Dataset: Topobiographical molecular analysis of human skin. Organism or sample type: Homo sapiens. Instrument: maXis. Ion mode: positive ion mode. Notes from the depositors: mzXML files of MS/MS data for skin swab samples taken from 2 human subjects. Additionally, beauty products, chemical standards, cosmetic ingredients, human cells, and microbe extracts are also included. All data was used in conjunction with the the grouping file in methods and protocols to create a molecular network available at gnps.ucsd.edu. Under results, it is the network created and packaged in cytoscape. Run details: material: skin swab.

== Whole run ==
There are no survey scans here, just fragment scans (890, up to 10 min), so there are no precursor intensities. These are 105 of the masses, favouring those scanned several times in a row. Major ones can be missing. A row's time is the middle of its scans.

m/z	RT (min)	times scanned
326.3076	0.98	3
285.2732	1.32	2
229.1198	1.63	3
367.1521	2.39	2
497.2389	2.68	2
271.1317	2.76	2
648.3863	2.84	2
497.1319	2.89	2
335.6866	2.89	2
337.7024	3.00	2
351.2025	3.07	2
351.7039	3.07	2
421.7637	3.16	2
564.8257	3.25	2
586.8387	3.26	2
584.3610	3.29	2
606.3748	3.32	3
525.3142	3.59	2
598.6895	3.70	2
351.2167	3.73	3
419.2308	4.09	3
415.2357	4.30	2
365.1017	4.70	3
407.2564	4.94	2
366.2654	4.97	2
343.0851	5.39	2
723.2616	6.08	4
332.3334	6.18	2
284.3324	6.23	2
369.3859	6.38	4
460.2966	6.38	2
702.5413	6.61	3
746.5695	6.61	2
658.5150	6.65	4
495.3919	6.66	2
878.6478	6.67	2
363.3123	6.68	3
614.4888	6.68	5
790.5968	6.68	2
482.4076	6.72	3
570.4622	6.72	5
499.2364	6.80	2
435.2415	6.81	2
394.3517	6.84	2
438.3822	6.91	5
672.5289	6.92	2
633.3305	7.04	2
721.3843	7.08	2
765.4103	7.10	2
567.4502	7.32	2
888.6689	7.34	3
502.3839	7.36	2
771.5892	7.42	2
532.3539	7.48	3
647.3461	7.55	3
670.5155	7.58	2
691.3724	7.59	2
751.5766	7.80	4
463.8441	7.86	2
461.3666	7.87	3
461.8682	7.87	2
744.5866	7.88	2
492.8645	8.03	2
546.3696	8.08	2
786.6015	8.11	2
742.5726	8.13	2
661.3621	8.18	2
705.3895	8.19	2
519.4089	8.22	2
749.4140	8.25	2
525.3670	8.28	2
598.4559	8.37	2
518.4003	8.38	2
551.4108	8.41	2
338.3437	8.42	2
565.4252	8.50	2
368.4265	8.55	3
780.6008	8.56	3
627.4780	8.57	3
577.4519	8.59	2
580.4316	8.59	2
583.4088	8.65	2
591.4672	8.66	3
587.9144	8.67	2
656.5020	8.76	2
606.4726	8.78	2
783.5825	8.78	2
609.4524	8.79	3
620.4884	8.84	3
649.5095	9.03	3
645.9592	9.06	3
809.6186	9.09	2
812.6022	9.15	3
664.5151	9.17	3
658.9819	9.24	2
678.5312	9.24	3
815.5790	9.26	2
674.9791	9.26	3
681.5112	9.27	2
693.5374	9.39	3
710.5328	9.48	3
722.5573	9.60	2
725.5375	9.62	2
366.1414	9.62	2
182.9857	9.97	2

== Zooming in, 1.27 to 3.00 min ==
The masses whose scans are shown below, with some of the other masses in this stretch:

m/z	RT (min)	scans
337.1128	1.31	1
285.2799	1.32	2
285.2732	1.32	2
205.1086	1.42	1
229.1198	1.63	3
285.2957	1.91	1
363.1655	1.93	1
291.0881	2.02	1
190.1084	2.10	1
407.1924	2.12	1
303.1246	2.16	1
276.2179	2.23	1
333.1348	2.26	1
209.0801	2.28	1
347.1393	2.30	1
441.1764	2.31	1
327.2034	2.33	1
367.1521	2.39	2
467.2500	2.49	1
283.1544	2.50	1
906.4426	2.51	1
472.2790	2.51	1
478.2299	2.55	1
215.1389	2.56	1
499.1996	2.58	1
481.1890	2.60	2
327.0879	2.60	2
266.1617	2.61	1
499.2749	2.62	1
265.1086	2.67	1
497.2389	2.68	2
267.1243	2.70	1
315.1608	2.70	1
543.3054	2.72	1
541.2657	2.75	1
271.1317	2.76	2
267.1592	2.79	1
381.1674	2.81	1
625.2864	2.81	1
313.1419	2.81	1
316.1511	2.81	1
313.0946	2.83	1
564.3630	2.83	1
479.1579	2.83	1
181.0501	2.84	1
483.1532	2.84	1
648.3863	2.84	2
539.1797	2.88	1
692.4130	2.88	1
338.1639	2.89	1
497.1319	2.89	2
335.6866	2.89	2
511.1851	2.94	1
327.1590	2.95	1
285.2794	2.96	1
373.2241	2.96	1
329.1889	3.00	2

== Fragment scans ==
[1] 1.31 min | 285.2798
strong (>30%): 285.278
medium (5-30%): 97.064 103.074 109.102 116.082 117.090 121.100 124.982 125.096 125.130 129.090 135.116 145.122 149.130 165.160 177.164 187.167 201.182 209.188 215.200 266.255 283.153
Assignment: Ion formula C18H37O2+; adduct and structure open.
Annotated peaks: 215.200: C13H27O2+ loss of C5H10 | 201.182: C12H25O2+ loss of C6H12 | 187.167: C11H23O2+ loss of C7H14 | 149.130: C11H17+ | 145.122: C8H17O2+ | 135.116: C10H15+ | 129.090: C7H13O2+ | 125.130: C9H17+ | 125.096: C8H13O+ | 121.100: C9H13+ | 117.090: C6H13O2+ | 109.102: C8H13+ | 103.074: C5H11O2+ | 97.064: C6H9O+

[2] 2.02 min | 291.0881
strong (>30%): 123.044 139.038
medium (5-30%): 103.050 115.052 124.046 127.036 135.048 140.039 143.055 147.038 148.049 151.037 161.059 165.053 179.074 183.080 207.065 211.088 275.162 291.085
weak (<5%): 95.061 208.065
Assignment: Ion formula C15H15O6+; adduct and structure open. Likely class: Flavonoids.
Structure candidates for C15H14O6 [M+H]+, most likely first: epicatechin, Oc1cc(O)c2c(c1)OC(c1ccc(O)c(O)c1)C(O)C2 (25%) | not listed (75%)
Annotated peaks: 291.085: C15H15O6+ precursor | 207.065: C11H11O4+ loss of C4H4O2 | 183.080: C13H11O+ | 165.053: C9H9O3+ | 161.059: C10H9O2+ | 151.037: C8H7O3+ | 139.038: C7H7O3+ | 123.044: C7H7O2+ | 115.052: C9H7+

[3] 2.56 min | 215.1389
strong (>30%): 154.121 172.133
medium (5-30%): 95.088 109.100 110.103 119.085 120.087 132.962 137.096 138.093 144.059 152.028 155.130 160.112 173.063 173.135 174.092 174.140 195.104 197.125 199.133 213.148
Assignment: Ion C10H19N2O3+, likely [M+H]+ of C10H18N2O3; structure open.
Structure candidates for C10H18N2O3 [M+H]+, most likely first: Dethiobiotin, CC1NC(=O)NC1CCCCCC(=O)O (37%) | 2-[1-[(carbamoylamino)methyl]cyclohexyl]acetic acid, NC(=O)NCC1(CC(=O)O)CCCCC1 (16%) | not listed (47%)
Annotated peaks: 197.125: C10H17N2O2+ loss of H2O | 172.133: C9H18NO2+ loss of HNCO | 154.121: C9H16NO+ loss of CH3NO2 | 137.096: C9H13O+ loss of CH6N2O2 | 119.085: C9H11+ | 109.100: C8H13+

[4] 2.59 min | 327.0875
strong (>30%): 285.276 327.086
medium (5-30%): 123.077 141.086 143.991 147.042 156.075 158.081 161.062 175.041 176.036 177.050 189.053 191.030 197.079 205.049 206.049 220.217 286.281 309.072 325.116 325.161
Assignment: Ion formula probably C18H15O6+. This scan alone may not settle the call. Much of the strong signal is not assigned to this ion.

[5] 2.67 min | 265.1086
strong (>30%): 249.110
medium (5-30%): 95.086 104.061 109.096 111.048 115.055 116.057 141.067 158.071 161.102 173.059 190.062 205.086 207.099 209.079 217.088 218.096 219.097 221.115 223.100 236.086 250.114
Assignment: Ion formula probably C14H17O5+. This scan alone may not settle the call.

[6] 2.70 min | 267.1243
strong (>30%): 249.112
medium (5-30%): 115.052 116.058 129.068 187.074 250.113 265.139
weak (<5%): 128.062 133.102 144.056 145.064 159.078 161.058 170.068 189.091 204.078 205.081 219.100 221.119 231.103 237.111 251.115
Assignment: Ion formula probably C14H19O5+. This scan alone may not settle the call.
Annotated peaks: 249.112: C14H17O4+ loss of H2O | 219.100: C13H15O3+ loss of CH4O2 | 189.091: C12H13O2+ loss of C2H6O3 | 187.074: C12H11O2+ | 129.068: C10H9+ | 115.052: C9H7+

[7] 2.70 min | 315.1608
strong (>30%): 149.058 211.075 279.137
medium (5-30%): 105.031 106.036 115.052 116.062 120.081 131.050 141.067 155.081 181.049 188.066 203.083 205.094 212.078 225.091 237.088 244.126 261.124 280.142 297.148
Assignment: Ion formula probably C19H23O4+.
Annotated peaks: 297.148: C19H21O3+ loss of H2O | 279.137: C19H19O2+ loss of 2 H2O | 261.124: C19H17O+ loss of 3 H2O | 237.088: C16H13O2+ | 225.091: C15H13O2+ loss of C4H10O2 | 211.075: C14H11O2+ | 203.083: C16H11+ | 181.049: C9H9O4+ | 149.058: C9H9O2+ | 131.050: C9H7O+ | 105.031: C7H5O+

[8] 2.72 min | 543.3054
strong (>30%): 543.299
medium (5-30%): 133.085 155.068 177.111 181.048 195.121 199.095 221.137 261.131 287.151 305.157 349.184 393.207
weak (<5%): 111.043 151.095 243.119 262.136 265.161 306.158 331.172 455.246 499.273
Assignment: Ion formula probably C24H47O13+.
Structure candidates for C24H46O13 [M+H]+, most likely first: O=C(O)CCCCC(=O)OCCOCCOCCOCCOCCOCCOCCOCCOCCO (12%) | O=C(CCCCC(=O)OCCOCCOCCOCCOCCO)OCCOCCOCCOCCO (in silico) (7%) | not listed (81%)
Annotated peaks: 543.299: C24H47O13+ precursor | 499.273: C22H43O12+ loss of C2H4O | 455.246: C20H39O11+ loss of C4H8O2 | 393.207: C18H33O9+ | 349.184: C16H29O8+ | 305.157: C14H25O7+ | 265.161: C12H25O6+ | 261.131: C12H21O6+ | 243.119: C12H19O5+ | 221.137: C10H21O5+ | 199.095: C10H15O4+ | 195.121: C8H19O5+ | 181.048: C9H9O4+ | 177.111: C8H17O4+ | 155.068: C8H11O3+ | 151.095: C6H15O4+ | 133.085: C6H13O3+ | 111.043: C6H7O2+

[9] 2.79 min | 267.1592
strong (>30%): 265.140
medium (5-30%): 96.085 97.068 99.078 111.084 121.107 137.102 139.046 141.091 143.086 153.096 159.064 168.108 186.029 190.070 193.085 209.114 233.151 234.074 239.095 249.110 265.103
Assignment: Ion formula probably C15H23O4+. This scan alone may not settle the call.

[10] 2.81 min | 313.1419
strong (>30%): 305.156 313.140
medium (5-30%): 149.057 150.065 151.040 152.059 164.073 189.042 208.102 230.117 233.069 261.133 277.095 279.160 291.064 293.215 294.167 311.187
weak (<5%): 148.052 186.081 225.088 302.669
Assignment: Ion formula probably C19H21O4+. This scan alone may not settle the call.

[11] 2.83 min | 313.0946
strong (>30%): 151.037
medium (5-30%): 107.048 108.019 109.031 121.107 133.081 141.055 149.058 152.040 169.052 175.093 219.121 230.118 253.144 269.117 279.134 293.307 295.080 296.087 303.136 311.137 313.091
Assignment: Ion formula probably C14H17O8+. This scan alone may not settle the call.
Annotated peaks: 313.091: C14H17O8+ precursor | 295.080: C14H15O7+ loss of H2O | 151.037: C8H7O3+ | 149.058: C9H9O2+ | 141.055: C7H9O3+ | 107.048: C7H7O+

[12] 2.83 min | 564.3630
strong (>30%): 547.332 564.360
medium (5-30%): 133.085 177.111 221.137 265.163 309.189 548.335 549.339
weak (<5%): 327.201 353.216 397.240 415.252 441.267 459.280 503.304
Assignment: [M+NH4]+ of C24H50O13, probably dodecaethylene glycol, OCCOCCOCCOCCOCCOCCOCCOCCOCCOCCOCCOCCO. Likely class: Organooxygen compounds.
Structure candidates for C24H50O13 [M+NH4]+, most likely first: dodecaethylene glycol, OCCOCCOCCOCCOCCOCCOCCOCCOCCOCCOCCOCCO (81%) | not listed (19%)
Annotated peaks: 564.360: C24H54NO13+ precursor | 547.332: C24H51O13+ loss of NH3 | 309.189: C14H29O7+ (piece *CCOCCOCCOCCOCCOCCOCCO) | 265.163: C12H25O6+ (piece *CCOCCOCCOCCOCCOCCO) | 221.137: C10H21O5+ (piece *CCOCCOCCOCCOCCO) | 177.111: C8H17O4+ (piece *CCOCCOCCOCCO) | 133.085: C6H13O3+ (piece *CCOCCOCCO)

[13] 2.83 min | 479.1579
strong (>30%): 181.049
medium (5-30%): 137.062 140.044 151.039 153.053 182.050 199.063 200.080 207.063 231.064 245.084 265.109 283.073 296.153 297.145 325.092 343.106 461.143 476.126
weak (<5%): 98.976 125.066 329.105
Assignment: Ion formula probably C23H27O11+.
Annotated peaks: 461.143: C23H25O10+ loss of H2O | 329.105: C11H21O11+ | 325.092: C15H17O8+ | 297.145: C19H21O3+ | 283.073: C20H11O2+ | 265.109: C14H17O5+ | 245.084: C7H17O9+ | 231.064: C13H11O4+ | 207.063: C11H11O4+ | 181.049: C9H9O4+ | 153.053: C8H9O3+ | 151.039: C8H7O3+

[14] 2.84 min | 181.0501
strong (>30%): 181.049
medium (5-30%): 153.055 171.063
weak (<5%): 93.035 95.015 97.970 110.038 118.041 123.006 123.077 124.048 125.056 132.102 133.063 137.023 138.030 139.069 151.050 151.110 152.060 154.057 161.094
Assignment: Ion formula C9H9O4+; adduct and structure open.

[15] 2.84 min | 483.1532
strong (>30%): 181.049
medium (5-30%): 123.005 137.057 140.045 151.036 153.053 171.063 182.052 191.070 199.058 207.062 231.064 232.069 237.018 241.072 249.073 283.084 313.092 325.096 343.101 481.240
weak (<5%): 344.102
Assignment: Ion formula probably C22H27O12+. Another ion of the same compound would help confirm this.
Annotated peaks: 343.101: C15H19O9+ | 313.092: C14H17O8+ | 249.073: C13H13O5+ | 241.072: C11H13O6+ | 231.064: C13H11O4+ | 199.058: C9H11O5+ | 191.070: C11H11O3+ | 181.049: C9H9O4+ | 171.063: C8H11O4+ | 153.053: C8H9O3+ | 151.036: C8H7O3+

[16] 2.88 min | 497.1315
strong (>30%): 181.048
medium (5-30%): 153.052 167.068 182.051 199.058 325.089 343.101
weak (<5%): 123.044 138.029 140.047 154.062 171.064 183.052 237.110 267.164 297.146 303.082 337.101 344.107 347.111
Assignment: Ion C22H25O13+, likely [M+H]+ of C22H24O13; structure open. Likely class: Tannins.
Structure candidates for C22H24O13 [M+H]+, most likely first: COc1cc(C(=O)OCC2OC(Oc3ccc(O)c(C(=O)O)c3)C(O)C(O)C2O)cc(OC)c1O (24%) | not listed (76%)
Annotated peaks: 343.101: C15H19O9+ | 325.089: C15H17O8+ | 199.058: C9H11O5+ | 181.048: C9H9O4+ | 167.068: C9H11O3+

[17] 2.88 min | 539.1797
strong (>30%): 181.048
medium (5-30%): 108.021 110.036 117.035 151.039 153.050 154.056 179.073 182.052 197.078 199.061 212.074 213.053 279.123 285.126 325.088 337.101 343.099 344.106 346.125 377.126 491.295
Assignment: Ion formula probably C25H31O13+. This scan alone may not settle the call.
Annotated peaks: 343.099: C15H19O9+ | 325.088: C15H17O8+ | 285.126: C21H17O+ | 279.123: C15H19O5+ | 213.053: C13H9O3+ | 199.061: C9H11O5+ | 197.078: C10H13O4+ | 181.048: C9H9O4+ | 151.039: C8H7O3+ | 117.035: C8H5O+

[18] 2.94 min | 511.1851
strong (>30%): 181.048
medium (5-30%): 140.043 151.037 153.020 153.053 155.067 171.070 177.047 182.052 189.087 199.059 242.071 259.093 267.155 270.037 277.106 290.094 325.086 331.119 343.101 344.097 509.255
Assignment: Ion formula probably C24H31O12+. This scan alone may not settle the call.
Annotated peaks: 343.101: C15H19O9+ | 325.086: C15H17O8+ | 277.106: C15H17O5+ | 267.155: C15H23O4+ | 259.093: C15H15O4+ | 199.059: C9H11O5+ | 181.048: C9H9O4+ | 153.053: C8H9O3+ | 151.037: C8H7O3+

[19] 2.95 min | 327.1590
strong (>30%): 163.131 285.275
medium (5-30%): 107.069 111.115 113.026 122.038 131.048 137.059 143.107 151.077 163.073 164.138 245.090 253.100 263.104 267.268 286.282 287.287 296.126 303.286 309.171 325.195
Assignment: Ion formula probably C20H23O4+.

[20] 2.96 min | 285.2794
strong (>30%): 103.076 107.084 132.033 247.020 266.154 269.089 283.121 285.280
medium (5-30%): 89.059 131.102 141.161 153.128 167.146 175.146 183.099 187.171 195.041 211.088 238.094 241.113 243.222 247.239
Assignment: Ion formula probably C18H37O2+. This scan alone may not settle the call.

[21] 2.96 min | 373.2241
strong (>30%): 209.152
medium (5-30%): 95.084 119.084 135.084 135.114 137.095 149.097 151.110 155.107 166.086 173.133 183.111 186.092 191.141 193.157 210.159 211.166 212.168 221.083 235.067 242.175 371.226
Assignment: Ion formula probably C19H33O7+.
Annotated peaks: 211.166: C13H23O2+ | 209.152: C13H21O2+ | 193.157: C13H21O+ | 191.141: C13H19O+ | 173.133: C13H17+ | 155.107: C9H15O2+ | 151.110: C10H15O+ | 149.097: C10H13O+ | 137.095: C9H13O+ | 119.084: C9H11+ | 95.084: C7H11+

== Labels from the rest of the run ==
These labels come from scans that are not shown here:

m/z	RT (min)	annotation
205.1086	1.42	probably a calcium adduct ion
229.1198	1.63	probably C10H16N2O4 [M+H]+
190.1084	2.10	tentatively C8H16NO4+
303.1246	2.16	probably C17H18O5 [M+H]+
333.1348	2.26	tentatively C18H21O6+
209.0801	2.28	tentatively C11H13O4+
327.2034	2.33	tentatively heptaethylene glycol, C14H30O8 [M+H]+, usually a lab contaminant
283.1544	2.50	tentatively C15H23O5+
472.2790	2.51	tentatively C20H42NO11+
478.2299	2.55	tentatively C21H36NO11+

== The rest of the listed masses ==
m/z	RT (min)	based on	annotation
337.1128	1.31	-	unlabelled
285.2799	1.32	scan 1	C18H37O2+
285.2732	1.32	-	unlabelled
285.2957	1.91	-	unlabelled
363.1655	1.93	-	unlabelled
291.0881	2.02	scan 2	C15H15O6+
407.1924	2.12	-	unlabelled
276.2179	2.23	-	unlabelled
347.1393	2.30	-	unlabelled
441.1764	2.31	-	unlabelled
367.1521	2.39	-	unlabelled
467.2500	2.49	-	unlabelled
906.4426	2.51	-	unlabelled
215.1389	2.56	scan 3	probably C10H18N2O3 [M+H]+
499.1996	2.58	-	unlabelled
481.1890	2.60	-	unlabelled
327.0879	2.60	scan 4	tentatively C18H15O6+ (the spectrum may be mixed)
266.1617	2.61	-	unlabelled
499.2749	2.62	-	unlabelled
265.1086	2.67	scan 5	tentatively C14H17O5+
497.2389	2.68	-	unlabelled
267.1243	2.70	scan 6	tentatively C14H19O5+
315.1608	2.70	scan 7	tentatively C19H23O4+
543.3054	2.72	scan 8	tentatively C24H47O13+
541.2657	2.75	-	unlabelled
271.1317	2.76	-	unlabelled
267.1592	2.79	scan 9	tentatively C15H23O4+
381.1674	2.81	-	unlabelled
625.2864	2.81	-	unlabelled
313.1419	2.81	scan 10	tentatively C19H21O4+
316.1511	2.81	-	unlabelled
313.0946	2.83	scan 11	tentatively C14H17O8+
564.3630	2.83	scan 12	likely dodecaethylene glycol, C24H50O13 [M+NH4]+, usually a lab contaminant
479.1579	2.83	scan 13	tentatively C23H27O11+
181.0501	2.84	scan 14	probably C9H9O4+
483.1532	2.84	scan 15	tentatively C22H27O12+
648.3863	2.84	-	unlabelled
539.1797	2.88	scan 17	tentatively C25H31O13+
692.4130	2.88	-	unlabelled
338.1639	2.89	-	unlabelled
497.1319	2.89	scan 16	probably C22H24O13 [M+H]+
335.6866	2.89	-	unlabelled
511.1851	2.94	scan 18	tentatively C24H31O12+
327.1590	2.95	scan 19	tentatively C20H23O4+
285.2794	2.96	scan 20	tentatively C18H37O2+
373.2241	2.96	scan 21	tentatively C19H33O7+
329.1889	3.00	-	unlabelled